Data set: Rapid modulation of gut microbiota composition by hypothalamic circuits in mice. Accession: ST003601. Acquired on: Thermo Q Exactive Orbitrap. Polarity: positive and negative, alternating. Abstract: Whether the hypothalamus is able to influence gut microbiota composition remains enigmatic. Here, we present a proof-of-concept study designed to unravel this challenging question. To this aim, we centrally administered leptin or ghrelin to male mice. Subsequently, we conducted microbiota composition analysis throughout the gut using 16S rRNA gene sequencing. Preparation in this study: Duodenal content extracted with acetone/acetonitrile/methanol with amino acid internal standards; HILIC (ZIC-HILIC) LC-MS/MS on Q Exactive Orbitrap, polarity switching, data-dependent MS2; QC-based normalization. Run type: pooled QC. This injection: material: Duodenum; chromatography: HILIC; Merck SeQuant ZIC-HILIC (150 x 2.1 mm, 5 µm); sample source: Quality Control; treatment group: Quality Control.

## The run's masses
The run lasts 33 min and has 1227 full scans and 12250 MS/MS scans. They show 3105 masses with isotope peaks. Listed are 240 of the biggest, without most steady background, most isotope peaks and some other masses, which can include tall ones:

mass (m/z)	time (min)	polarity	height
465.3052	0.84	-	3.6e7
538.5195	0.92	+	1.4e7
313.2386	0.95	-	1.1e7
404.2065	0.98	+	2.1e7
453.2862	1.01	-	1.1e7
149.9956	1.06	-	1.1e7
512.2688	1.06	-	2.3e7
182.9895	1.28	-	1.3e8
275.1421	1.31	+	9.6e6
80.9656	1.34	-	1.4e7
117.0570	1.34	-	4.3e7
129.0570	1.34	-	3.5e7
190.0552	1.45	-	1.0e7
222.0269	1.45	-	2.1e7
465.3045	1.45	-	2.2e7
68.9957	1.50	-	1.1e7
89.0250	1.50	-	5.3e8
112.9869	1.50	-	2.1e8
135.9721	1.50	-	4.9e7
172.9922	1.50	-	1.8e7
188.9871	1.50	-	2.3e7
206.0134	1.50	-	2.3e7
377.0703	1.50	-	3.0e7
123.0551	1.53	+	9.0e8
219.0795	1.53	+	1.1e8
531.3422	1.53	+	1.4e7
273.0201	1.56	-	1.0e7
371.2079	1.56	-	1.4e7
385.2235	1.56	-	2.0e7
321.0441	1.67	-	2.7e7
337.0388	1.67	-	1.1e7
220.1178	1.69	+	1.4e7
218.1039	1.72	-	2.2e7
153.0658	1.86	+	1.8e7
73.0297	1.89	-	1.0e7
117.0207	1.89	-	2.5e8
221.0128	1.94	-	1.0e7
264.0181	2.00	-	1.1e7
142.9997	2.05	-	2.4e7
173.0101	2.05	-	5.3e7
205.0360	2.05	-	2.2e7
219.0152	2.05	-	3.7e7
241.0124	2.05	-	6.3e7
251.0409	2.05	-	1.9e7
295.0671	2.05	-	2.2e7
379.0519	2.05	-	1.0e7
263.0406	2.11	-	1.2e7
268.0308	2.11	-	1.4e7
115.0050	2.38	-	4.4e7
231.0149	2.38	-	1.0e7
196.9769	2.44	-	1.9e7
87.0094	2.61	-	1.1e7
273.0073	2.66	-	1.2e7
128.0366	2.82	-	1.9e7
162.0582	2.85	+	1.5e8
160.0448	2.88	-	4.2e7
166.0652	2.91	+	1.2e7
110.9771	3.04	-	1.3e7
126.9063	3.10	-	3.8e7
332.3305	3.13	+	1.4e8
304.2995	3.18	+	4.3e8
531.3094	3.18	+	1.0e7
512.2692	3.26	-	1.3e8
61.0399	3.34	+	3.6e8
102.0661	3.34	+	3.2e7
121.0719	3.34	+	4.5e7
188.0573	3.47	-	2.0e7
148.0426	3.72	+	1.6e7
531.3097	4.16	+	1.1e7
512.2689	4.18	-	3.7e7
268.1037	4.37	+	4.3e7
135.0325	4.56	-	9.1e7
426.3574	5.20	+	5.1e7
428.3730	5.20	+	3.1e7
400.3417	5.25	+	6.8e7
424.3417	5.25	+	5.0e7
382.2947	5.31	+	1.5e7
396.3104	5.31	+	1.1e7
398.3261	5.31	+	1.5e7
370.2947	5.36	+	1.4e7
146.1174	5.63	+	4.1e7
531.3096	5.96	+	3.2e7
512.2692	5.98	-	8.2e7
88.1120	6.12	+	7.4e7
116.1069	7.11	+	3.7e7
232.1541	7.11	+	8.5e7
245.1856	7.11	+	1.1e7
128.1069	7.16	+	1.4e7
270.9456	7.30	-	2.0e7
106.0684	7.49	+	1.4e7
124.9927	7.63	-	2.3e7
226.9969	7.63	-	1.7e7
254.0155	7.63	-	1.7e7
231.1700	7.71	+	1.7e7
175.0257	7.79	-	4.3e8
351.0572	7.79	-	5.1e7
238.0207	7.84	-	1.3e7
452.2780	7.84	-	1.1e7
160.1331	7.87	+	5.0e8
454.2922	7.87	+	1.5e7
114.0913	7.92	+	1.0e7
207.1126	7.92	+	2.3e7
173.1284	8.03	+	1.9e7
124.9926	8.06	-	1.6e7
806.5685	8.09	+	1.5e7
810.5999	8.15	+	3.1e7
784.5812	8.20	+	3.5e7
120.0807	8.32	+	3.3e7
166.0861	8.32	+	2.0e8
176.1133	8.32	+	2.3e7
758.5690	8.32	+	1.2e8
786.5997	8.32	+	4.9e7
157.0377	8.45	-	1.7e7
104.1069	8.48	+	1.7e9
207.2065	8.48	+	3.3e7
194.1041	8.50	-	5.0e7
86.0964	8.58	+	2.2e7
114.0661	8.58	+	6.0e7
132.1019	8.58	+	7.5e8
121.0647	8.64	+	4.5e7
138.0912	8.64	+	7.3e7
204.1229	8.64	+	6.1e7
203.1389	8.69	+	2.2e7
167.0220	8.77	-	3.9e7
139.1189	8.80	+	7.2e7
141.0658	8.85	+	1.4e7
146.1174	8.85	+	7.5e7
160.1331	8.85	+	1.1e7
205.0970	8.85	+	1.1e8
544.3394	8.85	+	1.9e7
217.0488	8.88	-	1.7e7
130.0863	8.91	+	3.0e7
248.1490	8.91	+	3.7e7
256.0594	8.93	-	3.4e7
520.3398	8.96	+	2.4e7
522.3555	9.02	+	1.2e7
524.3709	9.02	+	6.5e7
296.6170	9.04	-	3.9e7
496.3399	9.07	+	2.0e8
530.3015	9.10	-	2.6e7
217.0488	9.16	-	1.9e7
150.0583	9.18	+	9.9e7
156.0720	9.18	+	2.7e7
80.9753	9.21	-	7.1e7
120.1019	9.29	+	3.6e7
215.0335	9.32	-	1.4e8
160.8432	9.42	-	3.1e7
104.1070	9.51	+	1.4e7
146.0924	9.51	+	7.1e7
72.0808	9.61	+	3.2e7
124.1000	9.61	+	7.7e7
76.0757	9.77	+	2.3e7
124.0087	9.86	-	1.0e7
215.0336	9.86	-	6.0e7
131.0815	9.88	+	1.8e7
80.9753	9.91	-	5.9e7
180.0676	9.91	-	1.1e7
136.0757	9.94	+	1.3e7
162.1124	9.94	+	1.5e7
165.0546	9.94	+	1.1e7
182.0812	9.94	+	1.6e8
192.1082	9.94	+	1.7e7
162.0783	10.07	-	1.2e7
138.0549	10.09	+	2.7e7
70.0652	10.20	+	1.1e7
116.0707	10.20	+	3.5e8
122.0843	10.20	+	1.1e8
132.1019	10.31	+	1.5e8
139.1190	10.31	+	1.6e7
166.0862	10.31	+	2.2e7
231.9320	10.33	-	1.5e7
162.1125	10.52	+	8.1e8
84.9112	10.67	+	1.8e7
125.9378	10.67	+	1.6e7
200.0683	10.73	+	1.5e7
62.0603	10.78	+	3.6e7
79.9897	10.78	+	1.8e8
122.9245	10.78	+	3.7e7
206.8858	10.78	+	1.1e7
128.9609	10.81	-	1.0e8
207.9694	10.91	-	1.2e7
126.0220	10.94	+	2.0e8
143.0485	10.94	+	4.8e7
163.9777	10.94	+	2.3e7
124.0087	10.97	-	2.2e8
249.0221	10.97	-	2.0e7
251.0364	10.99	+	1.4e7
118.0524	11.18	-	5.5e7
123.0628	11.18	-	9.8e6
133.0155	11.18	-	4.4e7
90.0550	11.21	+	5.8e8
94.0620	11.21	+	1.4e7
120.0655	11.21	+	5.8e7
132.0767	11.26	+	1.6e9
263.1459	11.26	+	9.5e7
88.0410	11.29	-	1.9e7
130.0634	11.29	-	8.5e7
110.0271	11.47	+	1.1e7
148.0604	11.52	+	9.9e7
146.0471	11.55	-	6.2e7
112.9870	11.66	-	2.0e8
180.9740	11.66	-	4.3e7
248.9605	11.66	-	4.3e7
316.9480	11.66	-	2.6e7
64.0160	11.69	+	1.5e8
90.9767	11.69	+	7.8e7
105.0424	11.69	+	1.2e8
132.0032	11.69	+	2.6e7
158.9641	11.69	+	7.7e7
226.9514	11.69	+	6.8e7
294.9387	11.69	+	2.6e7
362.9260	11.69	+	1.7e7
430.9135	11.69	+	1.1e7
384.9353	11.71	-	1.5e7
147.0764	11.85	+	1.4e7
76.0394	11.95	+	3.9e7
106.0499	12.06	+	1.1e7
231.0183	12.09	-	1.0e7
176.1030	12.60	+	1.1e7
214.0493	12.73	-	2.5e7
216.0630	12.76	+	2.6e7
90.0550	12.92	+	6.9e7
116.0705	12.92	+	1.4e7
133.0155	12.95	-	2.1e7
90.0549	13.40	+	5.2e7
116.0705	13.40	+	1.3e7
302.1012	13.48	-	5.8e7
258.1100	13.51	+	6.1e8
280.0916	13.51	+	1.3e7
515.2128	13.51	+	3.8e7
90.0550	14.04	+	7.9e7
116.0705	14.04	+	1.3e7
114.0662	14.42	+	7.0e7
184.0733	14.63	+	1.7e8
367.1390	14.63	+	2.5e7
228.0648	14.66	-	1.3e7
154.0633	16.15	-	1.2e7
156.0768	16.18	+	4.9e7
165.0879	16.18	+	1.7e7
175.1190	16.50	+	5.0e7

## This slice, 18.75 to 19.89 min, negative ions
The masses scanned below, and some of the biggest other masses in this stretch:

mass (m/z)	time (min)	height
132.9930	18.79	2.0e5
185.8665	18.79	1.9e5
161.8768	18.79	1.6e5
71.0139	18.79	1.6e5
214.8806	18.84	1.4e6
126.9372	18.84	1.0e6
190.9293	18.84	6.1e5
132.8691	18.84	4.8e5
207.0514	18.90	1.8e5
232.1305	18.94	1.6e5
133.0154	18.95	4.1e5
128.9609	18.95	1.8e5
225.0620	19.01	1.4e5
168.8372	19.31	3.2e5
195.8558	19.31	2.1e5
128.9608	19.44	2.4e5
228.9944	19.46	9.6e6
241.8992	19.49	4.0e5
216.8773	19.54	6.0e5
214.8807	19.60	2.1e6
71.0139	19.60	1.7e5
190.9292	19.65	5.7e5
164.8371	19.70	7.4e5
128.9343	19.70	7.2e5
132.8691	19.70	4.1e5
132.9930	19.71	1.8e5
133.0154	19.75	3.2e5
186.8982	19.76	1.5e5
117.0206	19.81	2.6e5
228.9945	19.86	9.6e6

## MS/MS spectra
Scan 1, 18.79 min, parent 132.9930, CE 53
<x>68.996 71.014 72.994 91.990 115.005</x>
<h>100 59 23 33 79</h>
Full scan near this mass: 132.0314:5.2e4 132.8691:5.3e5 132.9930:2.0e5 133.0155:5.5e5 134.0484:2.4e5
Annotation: Fragments with one fitting formula: 71.014 C3H3O2-. The spectrum may be mixed.

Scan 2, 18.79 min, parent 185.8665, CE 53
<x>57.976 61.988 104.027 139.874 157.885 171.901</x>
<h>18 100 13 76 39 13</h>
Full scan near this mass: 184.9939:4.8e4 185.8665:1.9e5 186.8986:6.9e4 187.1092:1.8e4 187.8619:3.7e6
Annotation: Reads as inorganic or metal-containing ion. This scan alone may not settle the call. (p = 0.78)

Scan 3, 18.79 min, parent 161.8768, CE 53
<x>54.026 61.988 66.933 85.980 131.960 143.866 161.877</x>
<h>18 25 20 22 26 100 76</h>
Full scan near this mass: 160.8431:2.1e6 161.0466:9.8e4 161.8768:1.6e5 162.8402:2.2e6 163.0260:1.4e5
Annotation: Reads as inorganic or metal-containing ion. (p = 0.65)

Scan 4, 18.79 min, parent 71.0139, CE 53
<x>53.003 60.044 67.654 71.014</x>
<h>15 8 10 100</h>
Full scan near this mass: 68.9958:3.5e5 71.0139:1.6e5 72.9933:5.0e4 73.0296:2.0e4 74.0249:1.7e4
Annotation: Composition C3H3O2-; not identified further. This scan alone may not settle the call.

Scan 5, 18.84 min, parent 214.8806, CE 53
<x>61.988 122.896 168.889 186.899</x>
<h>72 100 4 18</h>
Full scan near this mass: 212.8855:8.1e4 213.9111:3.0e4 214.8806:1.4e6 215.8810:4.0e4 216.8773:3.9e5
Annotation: Reads as inorganic or metal-containing ion. (p = 0.80)

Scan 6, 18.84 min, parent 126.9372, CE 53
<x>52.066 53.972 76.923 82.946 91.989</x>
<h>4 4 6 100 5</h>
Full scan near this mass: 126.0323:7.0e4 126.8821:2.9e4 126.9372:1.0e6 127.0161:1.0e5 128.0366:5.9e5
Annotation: Reads as inorganic or metal-containing ion. (p = 0.65)

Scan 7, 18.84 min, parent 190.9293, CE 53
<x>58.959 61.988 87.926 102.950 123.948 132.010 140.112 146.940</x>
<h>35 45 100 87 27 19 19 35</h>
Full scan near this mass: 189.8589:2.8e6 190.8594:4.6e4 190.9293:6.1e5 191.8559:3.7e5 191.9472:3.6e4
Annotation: Reads as inorganic or metal-containing ion. (p = 0.80)

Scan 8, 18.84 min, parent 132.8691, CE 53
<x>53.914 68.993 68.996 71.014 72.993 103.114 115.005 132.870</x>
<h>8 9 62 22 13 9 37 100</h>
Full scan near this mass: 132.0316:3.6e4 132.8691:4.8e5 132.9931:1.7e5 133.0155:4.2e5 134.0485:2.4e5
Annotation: No confident match or formula. The spectrum may be mixed.

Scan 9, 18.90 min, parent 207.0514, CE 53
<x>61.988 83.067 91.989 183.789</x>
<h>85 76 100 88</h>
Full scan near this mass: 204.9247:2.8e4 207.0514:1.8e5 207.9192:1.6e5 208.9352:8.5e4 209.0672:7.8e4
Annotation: Best ion formula, uncertain: C7H11O7-. This scan alone may not settle the call. Some main peaks are unassigned, so the spectrum may be mixed.

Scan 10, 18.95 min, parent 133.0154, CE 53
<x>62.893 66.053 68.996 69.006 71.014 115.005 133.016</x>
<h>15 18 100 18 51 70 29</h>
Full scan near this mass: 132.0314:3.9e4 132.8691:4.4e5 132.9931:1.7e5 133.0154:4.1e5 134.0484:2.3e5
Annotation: Precursor loses H2O to 115.005. Fragments with one fitting formula: 71.014 C3H3O2-. The spectrum may be mixed.

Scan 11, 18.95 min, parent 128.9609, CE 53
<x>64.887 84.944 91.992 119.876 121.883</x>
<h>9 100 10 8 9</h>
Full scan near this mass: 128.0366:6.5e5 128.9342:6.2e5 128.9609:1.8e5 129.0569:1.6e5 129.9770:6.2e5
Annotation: Reads as inorganic or metal-containing ion. This scan alone may not settle the call. (p = 0.78) The spectrum may be mixed.

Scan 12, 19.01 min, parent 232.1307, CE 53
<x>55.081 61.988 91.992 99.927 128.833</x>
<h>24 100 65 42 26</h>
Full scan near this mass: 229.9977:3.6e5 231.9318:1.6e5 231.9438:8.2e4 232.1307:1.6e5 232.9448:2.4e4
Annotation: Best ion formula, uncertain: C9H18N3O4-. This scan alone may not settle the call. Some main peaks are unassigned, so the spectrum may be mixed. The spectrum may be mixed.

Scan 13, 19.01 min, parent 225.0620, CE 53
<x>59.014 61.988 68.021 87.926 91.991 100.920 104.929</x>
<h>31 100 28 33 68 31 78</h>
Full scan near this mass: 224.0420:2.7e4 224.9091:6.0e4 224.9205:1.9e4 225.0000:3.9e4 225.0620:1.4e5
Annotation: Best ion formula, uncertain: C7H13O8-. This ion alone may not settle the call. Some main peaks are unassigned, so the spectrum may be mixed.

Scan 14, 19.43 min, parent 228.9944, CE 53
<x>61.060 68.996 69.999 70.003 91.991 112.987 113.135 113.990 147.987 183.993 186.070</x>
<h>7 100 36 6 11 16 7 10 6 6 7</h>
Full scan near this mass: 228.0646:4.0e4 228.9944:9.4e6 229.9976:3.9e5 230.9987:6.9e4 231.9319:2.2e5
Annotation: Best ion formula, uncertain: C4H3F6O4-. This scan alone may not settle the call. (p = 0.83).
Fragment ions: 68.996 CF3-

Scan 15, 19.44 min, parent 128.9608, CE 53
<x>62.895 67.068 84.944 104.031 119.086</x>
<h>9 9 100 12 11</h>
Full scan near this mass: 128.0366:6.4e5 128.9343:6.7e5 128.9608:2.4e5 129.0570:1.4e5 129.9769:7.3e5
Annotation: Reads as inorganic or metal-containing ion. This scan alone may not settle the call. (p = 0.78) The spectrum may be mixed.

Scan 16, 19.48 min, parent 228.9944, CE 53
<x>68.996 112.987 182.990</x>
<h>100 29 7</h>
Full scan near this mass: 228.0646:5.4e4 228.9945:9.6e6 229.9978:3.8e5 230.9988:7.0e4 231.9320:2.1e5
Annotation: Best ion formula, uncertain: C4H3F6O4-. (p = 0.84).
Fragment ions: 182.990 C3HF6O2- loss of CH2O2; 68.996 CF3-

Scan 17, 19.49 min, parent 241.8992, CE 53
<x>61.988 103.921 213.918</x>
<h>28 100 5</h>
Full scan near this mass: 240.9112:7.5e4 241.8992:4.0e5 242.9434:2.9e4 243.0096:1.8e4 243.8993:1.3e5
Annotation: Reads as inorganic or metal-containing ion. This scan alone may not settle the call. (p = 0.78)

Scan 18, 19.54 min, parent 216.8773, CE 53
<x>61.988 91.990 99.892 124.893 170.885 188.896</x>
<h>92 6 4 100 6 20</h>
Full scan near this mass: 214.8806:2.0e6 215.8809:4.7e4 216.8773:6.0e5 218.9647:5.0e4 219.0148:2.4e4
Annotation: Reads as inorganic or metal-containing ion. (p = 0.80)

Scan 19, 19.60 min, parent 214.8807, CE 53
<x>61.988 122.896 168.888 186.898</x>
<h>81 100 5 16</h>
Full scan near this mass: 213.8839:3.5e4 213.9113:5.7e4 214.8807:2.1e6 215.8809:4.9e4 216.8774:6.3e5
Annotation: Reads as inorganic or metal-containing ion. (p = 0.80)

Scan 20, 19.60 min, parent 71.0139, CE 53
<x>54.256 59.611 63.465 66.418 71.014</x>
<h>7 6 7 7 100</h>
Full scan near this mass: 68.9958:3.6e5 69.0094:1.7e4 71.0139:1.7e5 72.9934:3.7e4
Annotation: Best ion formula, uncertain: C3H3O2-. This scan alone may not settle the call.

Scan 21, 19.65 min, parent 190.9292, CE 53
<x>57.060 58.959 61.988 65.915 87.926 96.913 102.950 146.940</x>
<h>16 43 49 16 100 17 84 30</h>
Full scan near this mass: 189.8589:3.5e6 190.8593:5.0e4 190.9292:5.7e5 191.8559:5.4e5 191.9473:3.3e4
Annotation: Reads as inorganic or metal-containing ion. (p = 0.80)

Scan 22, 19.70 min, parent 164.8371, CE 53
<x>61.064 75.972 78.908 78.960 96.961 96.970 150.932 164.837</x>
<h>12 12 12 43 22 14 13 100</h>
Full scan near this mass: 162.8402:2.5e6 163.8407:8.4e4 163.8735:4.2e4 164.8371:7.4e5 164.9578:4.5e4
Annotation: Reads as inorganic or metal-containing ion. This scan alone may not settle the call. (p = 0.78)

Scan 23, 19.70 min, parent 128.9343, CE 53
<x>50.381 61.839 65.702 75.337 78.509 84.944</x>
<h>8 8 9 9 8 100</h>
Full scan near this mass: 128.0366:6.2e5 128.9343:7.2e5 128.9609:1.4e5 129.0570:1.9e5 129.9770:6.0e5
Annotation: Reads as inorganic or metal-containing ion. This scan alone may not settle the call. (p = 0.78)

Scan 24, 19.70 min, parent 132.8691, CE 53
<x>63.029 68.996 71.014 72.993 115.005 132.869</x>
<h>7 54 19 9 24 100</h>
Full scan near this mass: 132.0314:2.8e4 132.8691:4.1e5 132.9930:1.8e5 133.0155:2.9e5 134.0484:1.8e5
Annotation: Not annotated. The spectrum may be mixed.

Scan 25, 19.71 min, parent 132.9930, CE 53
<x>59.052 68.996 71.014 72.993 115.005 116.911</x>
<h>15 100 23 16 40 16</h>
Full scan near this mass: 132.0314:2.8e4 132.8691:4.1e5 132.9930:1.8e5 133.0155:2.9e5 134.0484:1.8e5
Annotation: Fragments with one fitting formula: 71.014 C3H3O2-. The spectrum may be mixed.

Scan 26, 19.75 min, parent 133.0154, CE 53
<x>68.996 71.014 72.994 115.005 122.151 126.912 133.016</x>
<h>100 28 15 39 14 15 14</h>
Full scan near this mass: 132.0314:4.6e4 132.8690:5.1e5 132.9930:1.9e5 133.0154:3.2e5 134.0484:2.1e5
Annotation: Precursor loses H2O to 115.005. Fragments with one fitting formula: 72.994 C2HO3-, 71.014 C3H3O2-. The spectrum may be mixed.

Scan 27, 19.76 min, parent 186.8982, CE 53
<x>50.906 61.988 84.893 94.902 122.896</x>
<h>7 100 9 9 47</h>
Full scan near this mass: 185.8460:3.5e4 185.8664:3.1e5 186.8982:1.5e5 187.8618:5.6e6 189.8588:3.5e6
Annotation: Reads as inorganic or metal-containing ion. (p = 0.65)

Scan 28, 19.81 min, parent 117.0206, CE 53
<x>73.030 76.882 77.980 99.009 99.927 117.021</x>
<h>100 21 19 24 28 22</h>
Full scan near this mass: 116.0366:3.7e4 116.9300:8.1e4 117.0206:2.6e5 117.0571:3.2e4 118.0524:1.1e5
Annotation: Precursor loses H2O to 99.009, CO2 to 73.030. Fragments with one fitting formula: 99.009 C4H3O3-, 73.030 C3H5O2-.

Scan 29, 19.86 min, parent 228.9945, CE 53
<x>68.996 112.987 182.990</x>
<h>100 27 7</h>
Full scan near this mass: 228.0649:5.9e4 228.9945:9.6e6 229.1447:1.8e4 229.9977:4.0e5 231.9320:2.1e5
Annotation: Best ion formula, uncertain: C4H3F6O4-. (p = 0.84).
Fragment ions: 182.990 C3HF6O2- loss of CH2O2; 68.996 CF3-

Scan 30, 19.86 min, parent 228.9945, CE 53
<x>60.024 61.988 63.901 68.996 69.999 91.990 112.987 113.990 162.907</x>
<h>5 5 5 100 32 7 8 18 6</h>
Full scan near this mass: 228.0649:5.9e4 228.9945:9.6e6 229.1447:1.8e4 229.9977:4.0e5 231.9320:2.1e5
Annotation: Best ion formula, uncertain: C4H3F6O4-. This scan alone may not settle the call. (p = 0.83).
Fragment ions: 68.996 CF3-

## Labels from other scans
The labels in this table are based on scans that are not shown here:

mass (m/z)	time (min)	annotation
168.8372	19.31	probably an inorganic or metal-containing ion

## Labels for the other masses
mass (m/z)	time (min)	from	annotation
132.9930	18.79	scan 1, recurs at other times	unknown (perhaps background, or a peak's tail)
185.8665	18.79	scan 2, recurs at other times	probably an inorganic or metal-containing ion (perhaps background, or a peak's tail)
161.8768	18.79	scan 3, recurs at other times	probably an inorganic or metal-containing ion (perhaps background, or a peak's tail)
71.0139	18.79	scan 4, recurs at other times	probably C3H3O2- (perhaps background, or a peak's tail)
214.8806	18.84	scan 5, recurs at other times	probably an inorganic or metal-containing ion (perhaps background, or a peak's tail)
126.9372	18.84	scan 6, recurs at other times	probably an inorganic or metal-containing ion (perhaps background, or a peak's tail)
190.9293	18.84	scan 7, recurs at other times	probably an inorganic or metal-containing ion (perhaps background, or a peak's tail)
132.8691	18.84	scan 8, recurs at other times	unknown (perhaps background, or a peak's tail)
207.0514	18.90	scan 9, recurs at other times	tentatively C7H11O7- (the spectrum may be mixed) (perhaps background, or a peak's tail)
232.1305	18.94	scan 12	tentatively C9H18N3O4- (the spectrum may be mixed)
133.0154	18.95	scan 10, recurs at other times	unknown (perhaps background, or a peak's tail)
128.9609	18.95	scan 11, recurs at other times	probably an inorganic or metal-containing ion (perhaps background, or a peak's tail)
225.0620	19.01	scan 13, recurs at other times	tentatively C7H13O8- (the spectrum may be mixed) (perhaps background, or a peak's tail)
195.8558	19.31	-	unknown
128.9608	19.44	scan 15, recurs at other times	probably an inorganic or metal-containing ion (perhaps background, or a peak's tail)
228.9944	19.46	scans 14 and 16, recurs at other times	tentatively C4H3F6O4- (perhaps background, or a peak's tail)
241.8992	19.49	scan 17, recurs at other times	probably an inorganic or metal-containing ion (perhaps background, or a peak's tail)
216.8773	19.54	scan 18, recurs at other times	probably an inorganic or metal-containing ion (perhaps background, or a peak's tail)
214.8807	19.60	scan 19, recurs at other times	probably an inorganic or metal-containing ion (perhaps background, or a peak's tail)
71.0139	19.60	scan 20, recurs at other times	tentatively C3H3O2- (perhaps background, or a peak's tail)
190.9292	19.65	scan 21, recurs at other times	probably an inorganic or metal-containing ion (perhaps background, or a peak's tail)
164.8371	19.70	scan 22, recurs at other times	probably an inorganic or metal-containing ion (perhaps background, or a peak's tail)
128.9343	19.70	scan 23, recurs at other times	probably an inorganic or metal-containing ion (perhaps background, or a peak's tail)
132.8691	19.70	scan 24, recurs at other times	unknown (perhaps background, or a peak's tail)
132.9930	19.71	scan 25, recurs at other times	unknown (perhaps background, or a peak's tail)
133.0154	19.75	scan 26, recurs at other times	unknown (perhaps background, or a peak's tail)
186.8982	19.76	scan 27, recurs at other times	probably an inorganic or metal-containing ion (perhaps background, or a peak's tail)
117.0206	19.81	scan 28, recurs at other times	unknown (perhaps background, or a peak's tail)
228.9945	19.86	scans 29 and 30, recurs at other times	tentatively C4H3F6O4- (perhaps background, or a peak's tail)